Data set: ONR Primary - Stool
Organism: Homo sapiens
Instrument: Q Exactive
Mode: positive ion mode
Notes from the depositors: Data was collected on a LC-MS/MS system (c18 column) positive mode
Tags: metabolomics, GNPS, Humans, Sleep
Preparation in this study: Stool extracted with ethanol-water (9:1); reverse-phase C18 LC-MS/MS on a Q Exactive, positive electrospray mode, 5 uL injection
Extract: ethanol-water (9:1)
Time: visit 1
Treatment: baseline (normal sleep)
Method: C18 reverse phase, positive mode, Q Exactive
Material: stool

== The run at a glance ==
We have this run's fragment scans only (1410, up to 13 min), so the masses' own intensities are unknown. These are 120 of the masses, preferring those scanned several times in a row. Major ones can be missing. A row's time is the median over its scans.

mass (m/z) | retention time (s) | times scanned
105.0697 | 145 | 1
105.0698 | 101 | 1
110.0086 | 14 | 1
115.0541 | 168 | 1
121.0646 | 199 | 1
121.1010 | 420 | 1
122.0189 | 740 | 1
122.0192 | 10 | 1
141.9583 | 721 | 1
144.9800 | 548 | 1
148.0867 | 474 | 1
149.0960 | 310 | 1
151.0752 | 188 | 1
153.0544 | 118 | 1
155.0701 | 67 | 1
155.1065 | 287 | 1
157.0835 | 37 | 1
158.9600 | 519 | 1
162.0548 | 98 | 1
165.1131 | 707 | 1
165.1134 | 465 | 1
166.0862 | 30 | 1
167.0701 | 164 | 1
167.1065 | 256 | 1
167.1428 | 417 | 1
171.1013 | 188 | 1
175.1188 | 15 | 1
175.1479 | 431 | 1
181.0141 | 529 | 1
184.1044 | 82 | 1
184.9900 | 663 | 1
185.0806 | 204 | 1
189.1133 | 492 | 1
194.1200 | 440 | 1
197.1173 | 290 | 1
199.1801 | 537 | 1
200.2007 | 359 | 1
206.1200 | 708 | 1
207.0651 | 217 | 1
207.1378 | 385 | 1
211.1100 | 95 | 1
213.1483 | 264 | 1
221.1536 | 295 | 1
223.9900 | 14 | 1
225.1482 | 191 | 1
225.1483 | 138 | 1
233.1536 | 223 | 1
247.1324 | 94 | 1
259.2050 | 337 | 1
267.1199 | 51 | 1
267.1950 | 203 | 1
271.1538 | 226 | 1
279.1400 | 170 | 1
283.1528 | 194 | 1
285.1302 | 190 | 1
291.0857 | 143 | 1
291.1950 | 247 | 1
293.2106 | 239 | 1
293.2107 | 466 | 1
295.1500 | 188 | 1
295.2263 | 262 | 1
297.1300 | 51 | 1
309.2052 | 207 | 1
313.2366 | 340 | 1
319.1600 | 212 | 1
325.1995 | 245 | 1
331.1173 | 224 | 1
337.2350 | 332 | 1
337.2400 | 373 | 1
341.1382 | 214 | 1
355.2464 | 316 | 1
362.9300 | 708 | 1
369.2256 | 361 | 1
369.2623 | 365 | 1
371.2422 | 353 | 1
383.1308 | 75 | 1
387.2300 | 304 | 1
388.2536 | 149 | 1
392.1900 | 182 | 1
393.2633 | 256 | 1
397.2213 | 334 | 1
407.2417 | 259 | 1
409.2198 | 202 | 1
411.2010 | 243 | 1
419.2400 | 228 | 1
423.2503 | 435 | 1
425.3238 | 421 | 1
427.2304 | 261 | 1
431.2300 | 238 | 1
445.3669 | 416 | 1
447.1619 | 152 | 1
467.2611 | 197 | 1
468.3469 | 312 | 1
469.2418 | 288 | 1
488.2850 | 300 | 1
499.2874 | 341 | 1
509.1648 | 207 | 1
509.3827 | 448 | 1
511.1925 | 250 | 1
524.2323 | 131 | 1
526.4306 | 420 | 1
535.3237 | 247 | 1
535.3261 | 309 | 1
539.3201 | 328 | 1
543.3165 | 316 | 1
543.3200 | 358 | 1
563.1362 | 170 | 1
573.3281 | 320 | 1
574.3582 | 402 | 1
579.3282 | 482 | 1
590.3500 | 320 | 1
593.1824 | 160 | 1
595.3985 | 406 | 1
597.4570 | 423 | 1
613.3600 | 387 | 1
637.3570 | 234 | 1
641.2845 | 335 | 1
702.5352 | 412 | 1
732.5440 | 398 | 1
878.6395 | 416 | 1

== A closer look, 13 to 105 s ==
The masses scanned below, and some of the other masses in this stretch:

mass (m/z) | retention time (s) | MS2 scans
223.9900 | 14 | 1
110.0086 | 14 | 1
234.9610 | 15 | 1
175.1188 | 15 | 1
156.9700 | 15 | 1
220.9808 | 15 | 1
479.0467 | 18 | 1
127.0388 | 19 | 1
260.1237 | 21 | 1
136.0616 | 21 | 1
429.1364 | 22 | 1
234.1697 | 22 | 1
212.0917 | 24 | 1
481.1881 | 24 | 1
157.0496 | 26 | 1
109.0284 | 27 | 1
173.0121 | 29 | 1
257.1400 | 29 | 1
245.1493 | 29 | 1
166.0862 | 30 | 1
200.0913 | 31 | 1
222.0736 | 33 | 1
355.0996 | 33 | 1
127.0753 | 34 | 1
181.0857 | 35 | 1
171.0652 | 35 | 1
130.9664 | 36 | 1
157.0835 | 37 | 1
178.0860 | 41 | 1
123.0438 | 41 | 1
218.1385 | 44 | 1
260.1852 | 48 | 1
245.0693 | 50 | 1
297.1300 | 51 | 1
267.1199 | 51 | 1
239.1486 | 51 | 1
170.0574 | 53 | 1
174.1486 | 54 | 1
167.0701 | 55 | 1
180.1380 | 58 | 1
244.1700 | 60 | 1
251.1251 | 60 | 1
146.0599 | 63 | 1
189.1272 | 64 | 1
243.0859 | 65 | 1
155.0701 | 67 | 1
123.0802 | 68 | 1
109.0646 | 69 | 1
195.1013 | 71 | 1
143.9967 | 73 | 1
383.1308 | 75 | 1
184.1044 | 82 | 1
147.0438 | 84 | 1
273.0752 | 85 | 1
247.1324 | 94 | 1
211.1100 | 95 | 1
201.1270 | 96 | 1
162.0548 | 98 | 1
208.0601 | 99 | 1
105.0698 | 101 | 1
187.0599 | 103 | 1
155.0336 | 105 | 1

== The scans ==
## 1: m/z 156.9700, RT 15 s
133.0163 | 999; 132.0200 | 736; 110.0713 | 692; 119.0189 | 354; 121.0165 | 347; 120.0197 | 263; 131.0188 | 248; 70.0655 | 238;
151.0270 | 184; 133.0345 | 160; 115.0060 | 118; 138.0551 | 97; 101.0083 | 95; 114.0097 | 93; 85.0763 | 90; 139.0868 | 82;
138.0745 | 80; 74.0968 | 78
No annotation.

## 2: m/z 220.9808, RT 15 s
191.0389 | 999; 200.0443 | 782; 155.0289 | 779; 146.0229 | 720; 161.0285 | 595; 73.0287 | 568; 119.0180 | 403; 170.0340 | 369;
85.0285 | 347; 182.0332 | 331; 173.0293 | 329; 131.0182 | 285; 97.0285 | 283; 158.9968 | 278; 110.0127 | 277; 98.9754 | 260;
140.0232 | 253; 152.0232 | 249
Unassigned.

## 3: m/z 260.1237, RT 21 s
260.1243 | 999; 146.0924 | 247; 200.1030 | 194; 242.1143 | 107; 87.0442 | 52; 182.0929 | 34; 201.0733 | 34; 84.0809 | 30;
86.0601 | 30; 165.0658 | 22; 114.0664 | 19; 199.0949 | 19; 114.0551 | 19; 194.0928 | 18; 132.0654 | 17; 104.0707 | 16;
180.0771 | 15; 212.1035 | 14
Composition C10H18N3O5+; not identified further. Confidence 0.98.
Annotated peaks:
  84.0809: C5H10N+ loss of C5H8N2O5
  86.0601: C4H8NO+ loss of C6H10N2O4
  87.0442: C4H7O2+ loss of C6H11N3O3
  104.0707: C4H10NO2+ loss of C6H8N2O3
  114.0551: C5H8NO2+ loss of C5H10N2O3
  114.0664: C4H8N3O+ loss of C6H10O4
  132.0654: C5H10NO3+ loss of C5H8N2O2
  146.0924: C5H12N3O2+ loss of C5H6O3
  165.0658: C8H9N2O2+
  180.0771: C8H10N3O2+
  182.0929: C8H12N3O2+ loss of C2H6O3
  194.0928: C9H12N3O2+
  200.1030: C8H14N3O3+ loss of C2H4O2
  212.1035: C9H14N3O3+ loss of CH4O2
  242.1143: C10H16N3O4+ loss of H2O
  260.1243: C10H18N3O5+ precursor

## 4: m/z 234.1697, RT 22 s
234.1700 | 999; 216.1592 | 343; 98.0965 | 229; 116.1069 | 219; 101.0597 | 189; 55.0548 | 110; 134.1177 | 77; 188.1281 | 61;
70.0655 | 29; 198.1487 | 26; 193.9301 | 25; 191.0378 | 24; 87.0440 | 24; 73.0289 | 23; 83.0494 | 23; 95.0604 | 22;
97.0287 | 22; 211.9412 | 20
C11H24NO4+; most likely C11H23NO4 as [M+H]+. No structure assigned. Confidence 0.94.
Annotated peaks:
  55.0548: C4H7+ loss of C7H17NO4
  70.0655: C4H8N+ loss of C7H16O4
  73.0289: C3H5O2+ loss of C8H19NO2
  83.0494: C5H7O+
  87.0440: C4H7O2+ loss of C7H17NO2
  97.0287: C5H5O2+
  98.0965: C6H12N+ loss of C5H12O4
  101.0597: C5H9O2+ loss of C6H15NO2
  116.1069: C6H14NO+ loss of C5H10O3
  134.1177: C6H16NO2+ loss of C5H8O2
  188.1281: C9H18NO3+ loss of C2H6O
  198.1487: C11H20NO2+ loss of 2 H2O
  216.1592: C11H22NO3+ loss of H2O
  234.1700: C11H24NO4+ precursor
Chance of each structure for C11H23NO4 [M+H]+:
  CC(O)CN(CCCCC(=O)O)CC(C)O (in silico) (11%)
  other (89%)

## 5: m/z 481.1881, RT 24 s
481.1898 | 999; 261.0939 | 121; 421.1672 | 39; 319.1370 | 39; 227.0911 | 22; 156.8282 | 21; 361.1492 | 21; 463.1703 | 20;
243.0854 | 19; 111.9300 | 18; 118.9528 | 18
C18H34NaO13+; most likely C18H34O13 as [M+Na]+. No structure assigned. A better scan would help confirm this. Confidence 0.88.
Annotated peaks:
  227.0911: C11H15O5+
  243.0854: C11H15O6+
  261.0939: C9H18NaO7+
  319.1370: C12H24NaO8+ loss of C6H10O5
  361.1492: C16H25O9+
  421.1672: C16H30NaO11+ loss of C2H4O2
  481.1898: C18H34NaO13+ precursor

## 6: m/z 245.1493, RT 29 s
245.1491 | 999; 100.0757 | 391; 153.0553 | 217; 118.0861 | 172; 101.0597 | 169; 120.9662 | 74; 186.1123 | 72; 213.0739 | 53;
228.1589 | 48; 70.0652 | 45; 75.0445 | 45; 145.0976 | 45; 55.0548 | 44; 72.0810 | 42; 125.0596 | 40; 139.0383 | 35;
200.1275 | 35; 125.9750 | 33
Composition C11H21N2O4+; not identified further. Confidence 0.98. Class: Carboxylic acids and derivatives.
Annotated peaks:
  55.0548: C4H7+ loss of C7H14N2O4
  70.0652: C4H8N+ loss of C7H13NO4
  72.0810: C4H10N+ loss of C7H11NO4
  75.0445: C3H7O2+ loss of C8H14N2O2
  100.0757: C5H10NO+ loss of C6H11NO3
  101.0597: C5H9O2+ loss of C6H12N2O2
  118.0861: C5H12NO2+ loss of C6H9NO2
  125.0596: C7H9O2+ loss of C4H12N2O2
  145.0976: C6H13N2O2+ loss of C5H8O2
  153.0553: C8H9O3+
  186.1123: C9H16NO3+ loss of C2H5NO
  200.1275: C10H18NO3+ loss of CH3NO
  245.1491: C11H21N2O4+ precursor

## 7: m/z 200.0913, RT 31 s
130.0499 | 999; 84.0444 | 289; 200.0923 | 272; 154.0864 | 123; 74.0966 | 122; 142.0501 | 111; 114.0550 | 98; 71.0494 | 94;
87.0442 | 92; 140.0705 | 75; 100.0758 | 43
Composition C9H14NO4+; not identified further. Confidence 1.00. Class: Carboxylic acids and derivatives.
Annotated peaks:
  71.0494: C4H7O+ loss of C5H7NO3
  84.0444: C4H6NO+ loss of C5H8O3
  87.0442: C4H7O2+ loss of C5H7NO2
  100.0758: C5H10NO+ loss of C4H4O3
  114.0550: C5H8NO2+ loss of C4H6O2
  130.0499: C5H8NO3+ loss of C4H6O
  140.0705: C7H10NO2+ loss of C2H4O2
  142.0501: C6H8NO3+ loss of C3H6O
  154.0864: C8H12NO2+ loss of CH2O2
  200.0923: C9H14NO4+ precursor
Chance of each structure for C9H13NO4 [M+H]+:
  5-oxo-1-(3-oxobutyl)pyrrolidine-2-carboxylic acid, CC(=O)CCN1C(=O)CCC1C(=O)O (45%)
  1-butanoyl-5-oxopyrrolidine-2-carboxylic acid, CCCC(=O)N1C(=O)CCC1C(=O)O (6%)
  1-(2-methylpropanoyl)-5-oxopyrrolidine-2-carboxylic acid, CC(C)C(=O)N1C(=O)CCC1C(=O)O (5%)
  3-methyl-4-(3-oxobutyl)morpholine-2,5-dione, CC(=O)CCN1C(=O)COC(=O)C1C (4%)
  O=C1CCC(C(=O)OCC=CCO)N1 (in silico) (3%)
  other (37%)

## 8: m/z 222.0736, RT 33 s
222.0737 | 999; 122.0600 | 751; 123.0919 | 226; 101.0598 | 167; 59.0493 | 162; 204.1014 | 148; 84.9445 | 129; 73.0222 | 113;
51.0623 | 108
Composition C9H13NNaO4+; not identified further. Another ion of the same compound would help confirm this. Confidence 0.97.
Annotated peaks:
  59.0493: C3H7O+ loss of C6H6NNaO3
  101.0598: C5H9O2+ loss of C4H4NNaO2
  122.0600: C7H8NO+ loss of C2H5NaO3
  222.0737: C9H13NNaO4+ precursor

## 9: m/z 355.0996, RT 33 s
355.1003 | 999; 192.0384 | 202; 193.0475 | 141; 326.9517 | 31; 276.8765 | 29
C14H20NaO9+; most likely C14H20O9 as [M+Na]+. No structure assigned. Confidence 0.95. Class: Organooxygen compounds.
Annotated peaks:
  192.0384: C8H9NaO4+•
  193.0475: C8H10NaO4+ loss of C6H10O5
  355.1003: C14H20NaO9+ precursor
Chance of each structure for C14H20O9 [M+Na]+:
  Koaburaside, COc1cc(OC2OC(CO)C(O)C(O)C2O)cc(OC)c1O (16%)
  Leonuriside A, COc1cc(O)cc(OC)c1OC1OC(CO)C(O)C(O)C1O (7%)
  other (77%)

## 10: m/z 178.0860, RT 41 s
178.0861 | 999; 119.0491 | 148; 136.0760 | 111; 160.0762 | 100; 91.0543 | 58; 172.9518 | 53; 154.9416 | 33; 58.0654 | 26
Composition C10H12NO2+; not identified further. Confidence 1.00.
Annotated peaks:
  58.0654: C3H8N+ loss of C7H4O2
  91.0543: C7H7+ loss of C3H5NO2
  119.0491: C8H7O+ loss of C2H5NO
  136.0760: C8H10NO+ loss of C2H2O
  160.0762: C10H10NO+ loss of H2O
  178.0861: C10H12NO2+ precursor

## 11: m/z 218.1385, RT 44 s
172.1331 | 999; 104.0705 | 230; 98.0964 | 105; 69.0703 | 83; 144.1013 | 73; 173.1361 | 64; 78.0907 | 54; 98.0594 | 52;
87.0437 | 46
Composition C10H20NO4+; not identified further. Confidence 1.00. Class: Carboxylic acids and derivatives.
Annotated peaks:
  69.0703: C5H9+ loss of C5H11NO4
  87.0437: C4H7O2+ loss of C6H13NO2
  98.0594: C5H8NO+ loss of C5H12O3
  98.0964: C6H12N+ loss of C4H8O4
  104.0705: C4H10NO2+ loss of C6H10O2
  144.1013: C7H14NO2+ loss of C3H6O2
  172.1331: C9H18NO2+ loss of CH2O2

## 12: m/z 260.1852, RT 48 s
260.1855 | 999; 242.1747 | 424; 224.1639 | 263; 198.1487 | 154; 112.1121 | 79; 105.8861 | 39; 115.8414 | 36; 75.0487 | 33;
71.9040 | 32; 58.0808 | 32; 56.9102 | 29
Composition C13H26NO4+; not identified further. Confidence 1.00.
Annotated peaks:
  112.1121: C7H14N+ loss of C6H12O4
  198.1487: C11H20NO2+ loss of C2H6O2
  224.1639: C13H22NO2+ loss of 2 H2O
  242.1747: C13H24NO3+ loss of H2O
  260.1855: C13H26NO4+ precursor

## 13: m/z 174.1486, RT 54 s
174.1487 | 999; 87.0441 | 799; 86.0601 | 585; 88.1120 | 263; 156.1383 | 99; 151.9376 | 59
C9H20NO2+; most likely C9H19NO2 as [M+H]+. No structure assigned. Confidence 0.99. Class: Carboxylic acids and derivatives.
Annotated peaks:
  86.0601: C4H8NO+ loss of C5H12O
  87.0441: C4H7O2+ loss of C5H13N
  88.1120: C5H14N+ loss of C4H6O2
  156.1383: C9H18NO+ loss of H2O
  174.1487: C9H20NO2+ precursor
Chance of each structure for C9H19NO2 [M+H]+:
  4-(pentylamino)butanoic acid, CCCCCNCCCC(=O)O (31%)
  4-(3-methylbutylamino)butanoic acid, CC(C)CCNCCCC(=O)O (5%)
  other (64%)

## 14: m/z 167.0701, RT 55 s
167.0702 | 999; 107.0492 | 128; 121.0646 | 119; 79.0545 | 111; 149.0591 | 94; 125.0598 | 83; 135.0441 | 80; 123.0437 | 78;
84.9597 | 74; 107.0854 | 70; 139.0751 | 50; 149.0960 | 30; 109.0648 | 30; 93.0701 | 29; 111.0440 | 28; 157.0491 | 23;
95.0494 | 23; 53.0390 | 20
Composition C9H11O3+; not identified further. Confidence 1.00.
Annotated peaks:
  53.0390: C4H5+ loss of C5H6O3
  79.0545: C6H7+ loss of C3H4O3
  93.0701: C7H9+ loss of C2H2O3
  95.0494: C6H7O+ loss of C3H4O2
  107.0492: C7H7O+ loss of C2H4O2
  109.0648: C7H9O+ loss of C2H2O2
  111.0440: C6H7O2+ loss of C3H4O
  121.0646: C8H9O+ loss of CH2O2
  123.0437: C7H7O2+ loss of C2H4O
  125.0598: C7H9O2+ loss of C2H2O
  135.0441: C8H7O2+ loss of CH4O
  139.0751: C8H11O2+ loss of CO
  149.0591: C9H9O2+ loss of H2O
  167.0702: C9H11O3+ precursor

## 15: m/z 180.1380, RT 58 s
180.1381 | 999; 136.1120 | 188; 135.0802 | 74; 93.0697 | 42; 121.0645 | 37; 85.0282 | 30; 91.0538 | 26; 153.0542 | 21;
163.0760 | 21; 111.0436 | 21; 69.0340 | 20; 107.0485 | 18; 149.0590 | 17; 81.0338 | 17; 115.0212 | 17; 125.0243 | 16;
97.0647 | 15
Composition C11H18NO+; not identified further. Confidence 0.99.
Annotated peaks:
  69.0340: C4H5O+ loss of C7H13N
  81.0338: C5H5O+ loss of C6H13N
  91.0538: C7H7+ loss of C4H11NO
  93.0697: C7H9+ loss of C4H9NO
  97.0647: C6H9O+ loss of C5H9N
  107.0485: C7H7O+ loss of C4H11N
  121.0645: C8H9O+ loss of C3H9N
  135.0802: C9H11O+ loss of C2H7N
  136.1120: C9H14N+ loss of C2H4O
  180.1381: C11H18NO+ precursor

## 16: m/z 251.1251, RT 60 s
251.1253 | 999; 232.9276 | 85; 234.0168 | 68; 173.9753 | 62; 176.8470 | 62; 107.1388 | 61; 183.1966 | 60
Best ion formula, uncertain: C12H20NaO4+. Another ion of the same compound would help confirm this.

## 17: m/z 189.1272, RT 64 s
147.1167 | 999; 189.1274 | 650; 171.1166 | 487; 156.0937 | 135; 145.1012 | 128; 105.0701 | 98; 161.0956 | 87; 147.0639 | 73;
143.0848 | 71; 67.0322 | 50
Composition C13H17O+; not identified further. Confidence 1.00.
Annotated peaks:
  105.0701: C8H9+ loss of C5H8O
  143.0848: C11H11+ loss of C2H6O
  145.1012: C11H13+ loss of C2H4O
  147.1167: C11H15+ loss of C2H2O
  156.0937: C12H12+•
  161.0956: C11H13O+ loss of C2H4
  171.1166: C13H15+ loss of H2O
  189.1274: C13H17O+ precursor

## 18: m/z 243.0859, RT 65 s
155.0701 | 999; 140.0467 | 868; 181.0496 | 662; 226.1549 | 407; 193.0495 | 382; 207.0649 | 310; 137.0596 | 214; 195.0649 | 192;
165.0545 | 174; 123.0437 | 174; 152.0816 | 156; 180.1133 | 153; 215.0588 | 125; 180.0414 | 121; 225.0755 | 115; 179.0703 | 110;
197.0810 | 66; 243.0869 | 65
C11H15O6+; most likely C11H14O6 as [M+H]+. No structure assigned. Confidence 0.97. Class: Organooxygen compounds.
Annotated peaks:
  123.0437: C7H7O2+ loss of C4H8O4
  137.0596: C8H9O2+ loss of C3H6O4
  140.0467: C7H8O3+•
  155.0701: C8H11O3+ loss of C3H4O3
  165.0545: C9H9O3+ loss of C2H6O3
  179.0703: C10H11O3+ loss of CH2O2 + H2O
  180.0414: C9H8O4+•
  181.0496: C9H9O4+ loss of C2H6O2
  193.0495: C10H9O4+
  195.0649: C10H11O4+ loss of CH4O2
  197.0810: C10H13O4+ loss of CH2O2
  207.0649: C11H11O4+ loss of 2 H2O
  225.0755: C11H13O5+ loss of H2O
  243.0869: C11H15O6+ precursor
Chance of each structure for C11H14O6 [M+H]+:
  2,3-dihydroxy-1-(4-hydroxy-3,5-dimethoxyphenyl)propan-1-one, COc1cc(C(=O)C(O)CO)cc(OC)c1O (48%)
  methyl 2-hydroxy-2-(4-hydroxy-3,5-dimethoxyphenyl)acetate, COC(=O)C(O)c1cc(OC)c(O)c(OC)c1 (4%)
  other (48%)

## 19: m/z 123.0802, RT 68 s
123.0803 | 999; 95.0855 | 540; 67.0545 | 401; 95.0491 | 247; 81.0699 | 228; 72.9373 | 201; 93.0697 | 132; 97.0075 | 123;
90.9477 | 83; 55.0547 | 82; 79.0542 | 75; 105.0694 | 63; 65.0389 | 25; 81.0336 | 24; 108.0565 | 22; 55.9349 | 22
Composition C8H11O+; not identified further. Confidence 1.00.
Annotated peaks:
  55.0547: C4H7+ loss of C4H4O
  65.0389: C5H5+ loss of C3H6O
  67.0545: C5H7+ loss of C3H4O
  79.0542: C6H7+ loss of C2H4O
  81.0336: C5H5O+ loss of C3H6
  81.0699: C6H9+ loss of C2H2O
  93.0697: C7H9+ loss of CH2O
  95.0491: C6H7O+ loss of C2H4
  95.0855: C7H11+ loss of CO
  105.0694: C8H9+ loss of H2O
  123.0803: C8H11O+ precursor

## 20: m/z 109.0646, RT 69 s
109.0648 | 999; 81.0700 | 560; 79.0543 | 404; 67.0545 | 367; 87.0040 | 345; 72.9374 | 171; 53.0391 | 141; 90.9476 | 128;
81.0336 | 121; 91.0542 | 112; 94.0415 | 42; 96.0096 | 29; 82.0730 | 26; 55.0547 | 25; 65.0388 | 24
Composition C7H9O+; not identified further. Possibly formed in the source. Confidence 1.00.
Annotated peaks:
  53.0391: C4H5+ loss of C3H4O
  55.0547: C4H7+ loss of C3H2O
  65.0388: C5H5+ loss of C2H4O
  67.0545: C5H7+ loss of C2H2O
  79.0543: C6H7+ loss of CH2O
  81.0336: C5H5O+ loss of C2H4
  81.0700: C6H9+ loss of CO
  91.0542: C7H7+ loss of H2O
  109.0648: C7H9O+ precursor

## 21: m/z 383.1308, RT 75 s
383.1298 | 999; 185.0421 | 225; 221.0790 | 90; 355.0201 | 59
Composition C16H24NaO9+; not identified further. Confidence 0.97.
Annotated peaks:
  185.0421: C6H10NaO5+ loss of C10H14O4
  221.0790: C10H14NaO4+ loss of C6H10O5
  383.1298: C16H24NaO9+ precursor
Chance of each structure for C16H24O9 [M+Na]+:
  CC(=CC=CCC(C)C(=O)O)C(=O)OC1OC(CO)C(O)C(O)C1O (28%)
  CC12CCC(C(=O)OC3C(O)C(O)C(O)C(O)C3O)(OC1=O)C2(C)C (8%)
  other (64%)

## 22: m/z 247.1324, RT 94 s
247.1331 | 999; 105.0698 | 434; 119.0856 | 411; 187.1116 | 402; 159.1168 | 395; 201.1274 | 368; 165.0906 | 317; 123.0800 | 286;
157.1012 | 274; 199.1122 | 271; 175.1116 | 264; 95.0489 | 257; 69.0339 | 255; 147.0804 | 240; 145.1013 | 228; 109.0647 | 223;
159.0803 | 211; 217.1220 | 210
Composition C15H19O3+; not identified further. Confidence 1.00.
Annotated peaks:
  69.0339: C4H5O+ loss of C11H14O2
  95.0489: C6H7O+ loss of C9H12O2
  105.0698: C8H9+ loss of C7H10O3
  109.0647: C7H9O+ loss of C8H10O2
  119.0856: C9H11+ loss of C6H8O3
  123.0800: C8H11O+ loss of C7H8O2
  145.1013: C11H13+ loss of C4H6O3
  147.0804: C10H11O+ loss of C5H8O2
  157.1012: C12H13+ loss of C3H6O3
  159.0803: C11H11O+ loss of C4H8O2
  159.1168: C12H15+ loss of C3H4O3
  165.0906: C10H13O2+ loss of C5H6O
  175.1116: C12H15O+ loss of C3H4O2
  187.1116: C13H15O+ loss of C2H4O2
  199.1122: C14H15O+ loss of CH4O2
  201.1274: C14H17O+ loss of CH2O2
  217.1220: C14H17O2+ loss of CH2O
  247.1331: C15H19O3+ precursor

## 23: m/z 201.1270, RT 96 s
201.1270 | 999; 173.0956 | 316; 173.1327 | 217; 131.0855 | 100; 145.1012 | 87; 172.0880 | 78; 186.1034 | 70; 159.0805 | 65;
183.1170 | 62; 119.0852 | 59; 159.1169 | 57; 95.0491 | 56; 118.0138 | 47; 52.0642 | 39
Composition C14H17O+; not identified further. Confidence 0.99.
Annotated peaks:
  95.0491: C6H7O+ loss of C8H10
  119.0852: C9H11+ loss of C5H6O
  131.0855: C10H11+ loss of C4H6O
  145.1012: C11H13+ loss of C3H4O
  159.0805: C11H11O+ loss of C3H6
  159.1169: C12H15+ loss of C2H2O
  172.0880: C12H12O+•
  173.0956: C12H13O+ loss of C2H4
  173.1327: C13H17+ loss of CO
  183.1170: C14H15+ loss of H2O
  186.1034: C13H14O+•
  201.1270: C14H17O+ precursor

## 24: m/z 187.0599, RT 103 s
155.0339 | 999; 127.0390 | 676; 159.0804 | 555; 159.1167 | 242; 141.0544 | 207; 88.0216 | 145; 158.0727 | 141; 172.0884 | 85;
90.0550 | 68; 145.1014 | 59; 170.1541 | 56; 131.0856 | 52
C8H11O5+; most likely C8H10O5 as [M+H]+. No structure assigned. Confidence 0.96.
Annotated peaks:
  127.0390: C6H7O3+ loss of C2H4O2
  141.0544: C7H9O3+ loss of CH2O2
  155.0339: C7H7O4+ loss of CH4O
Chance of each structure for C8H10O5 [M+H]+:
  dimethyl (2Z,4E)-2-hydroxyhexa-2,4-dienedioate, COC(=O)C=CC=C(O)C(=O)OC (5%)
  4R-Talactone B, COC(=O)CC1=C(O)C(=O)OC1C (5%)
  other (90%)

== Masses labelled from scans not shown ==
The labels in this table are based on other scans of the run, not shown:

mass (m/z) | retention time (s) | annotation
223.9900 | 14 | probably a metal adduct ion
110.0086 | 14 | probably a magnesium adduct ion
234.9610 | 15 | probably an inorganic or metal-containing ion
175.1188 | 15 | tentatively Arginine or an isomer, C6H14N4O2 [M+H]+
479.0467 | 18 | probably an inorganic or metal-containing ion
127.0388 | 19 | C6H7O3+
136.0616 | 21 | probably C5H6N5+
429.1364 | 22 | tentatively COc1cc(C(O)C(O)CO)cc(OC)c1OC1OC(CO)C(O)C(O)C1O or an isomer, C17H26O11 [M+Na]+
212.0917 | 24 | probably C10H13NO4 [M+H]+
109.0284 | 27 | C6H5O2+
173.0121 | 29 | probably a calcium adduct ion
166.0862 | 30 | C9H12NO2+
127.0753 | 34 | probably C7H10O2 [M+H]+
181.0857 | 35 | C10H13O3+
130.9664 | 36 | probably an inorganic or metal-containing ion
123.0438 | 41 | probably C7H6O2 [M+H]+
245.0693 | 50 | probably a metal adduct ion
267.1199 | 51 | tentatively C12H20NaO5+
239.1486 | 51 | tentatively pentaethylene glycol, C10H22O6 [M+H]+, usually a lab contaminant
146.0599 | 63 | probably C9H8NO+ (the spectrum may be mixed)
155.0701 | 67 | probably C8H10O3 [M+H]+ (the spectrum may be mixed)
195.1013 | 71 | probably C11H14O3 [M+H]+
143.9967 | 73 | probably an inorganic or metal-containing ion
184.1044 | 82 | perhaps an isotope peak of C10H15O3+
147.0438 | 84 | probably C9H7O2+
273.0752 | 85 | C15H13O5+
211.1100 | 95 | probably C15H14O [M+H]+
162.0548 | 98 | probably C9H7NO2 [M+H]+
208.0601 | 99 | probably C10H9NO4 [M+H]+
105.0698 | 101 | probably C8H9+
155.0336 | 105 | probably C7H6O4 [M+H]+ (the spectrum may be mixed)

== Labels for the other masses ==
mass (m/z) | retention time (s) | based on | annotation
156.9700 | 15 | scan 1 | no label
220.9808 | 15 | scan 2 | no label
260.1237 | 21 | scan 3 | C10H18N3O5+
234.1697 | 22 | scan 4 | probably C11H23NO4 [M+H]+
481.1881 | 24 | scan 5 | probably C18H34O13 [M+Na]+
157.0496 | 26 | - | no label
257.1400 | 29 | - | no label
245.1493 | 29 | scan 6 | C11H21N2O4+
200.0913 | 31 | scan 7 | C9H14NO4+
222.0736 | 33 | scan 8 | probably C9H13NNaO4+
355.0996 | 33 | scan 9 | probably C14H20O9 [M+Na]+
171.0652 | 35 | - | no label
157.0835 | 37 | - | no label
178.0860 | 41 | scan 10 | C10H12NO2+
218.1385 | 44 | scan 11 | C10H20NO4+
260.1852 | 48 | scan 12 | C13H26NO4+
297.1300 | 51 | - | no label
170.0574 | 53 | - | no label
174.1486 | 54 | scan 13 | probably C9H19NO2 [M+H]+
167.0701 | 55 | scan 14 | C9H11O3+
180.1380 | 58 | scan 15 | C11H18NO+
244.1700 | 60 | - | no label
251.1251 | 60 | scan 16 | tentatively C12H20NaO4+
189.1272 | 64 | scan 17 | C13H17O+
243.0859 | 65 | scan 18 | probably C11H14O6 [M+H]+
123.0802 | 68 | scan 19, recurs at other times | C8H11O+ (perhaps background, or a peak's tail)
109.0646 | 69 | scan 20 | C7H9O+
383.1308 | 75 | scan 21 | C16H24NaO9+
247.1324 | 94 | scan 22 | C15H19O3+
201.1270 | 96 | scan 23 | C14H17O+
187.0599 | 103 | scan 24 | probably C8H10O5 [M+H]+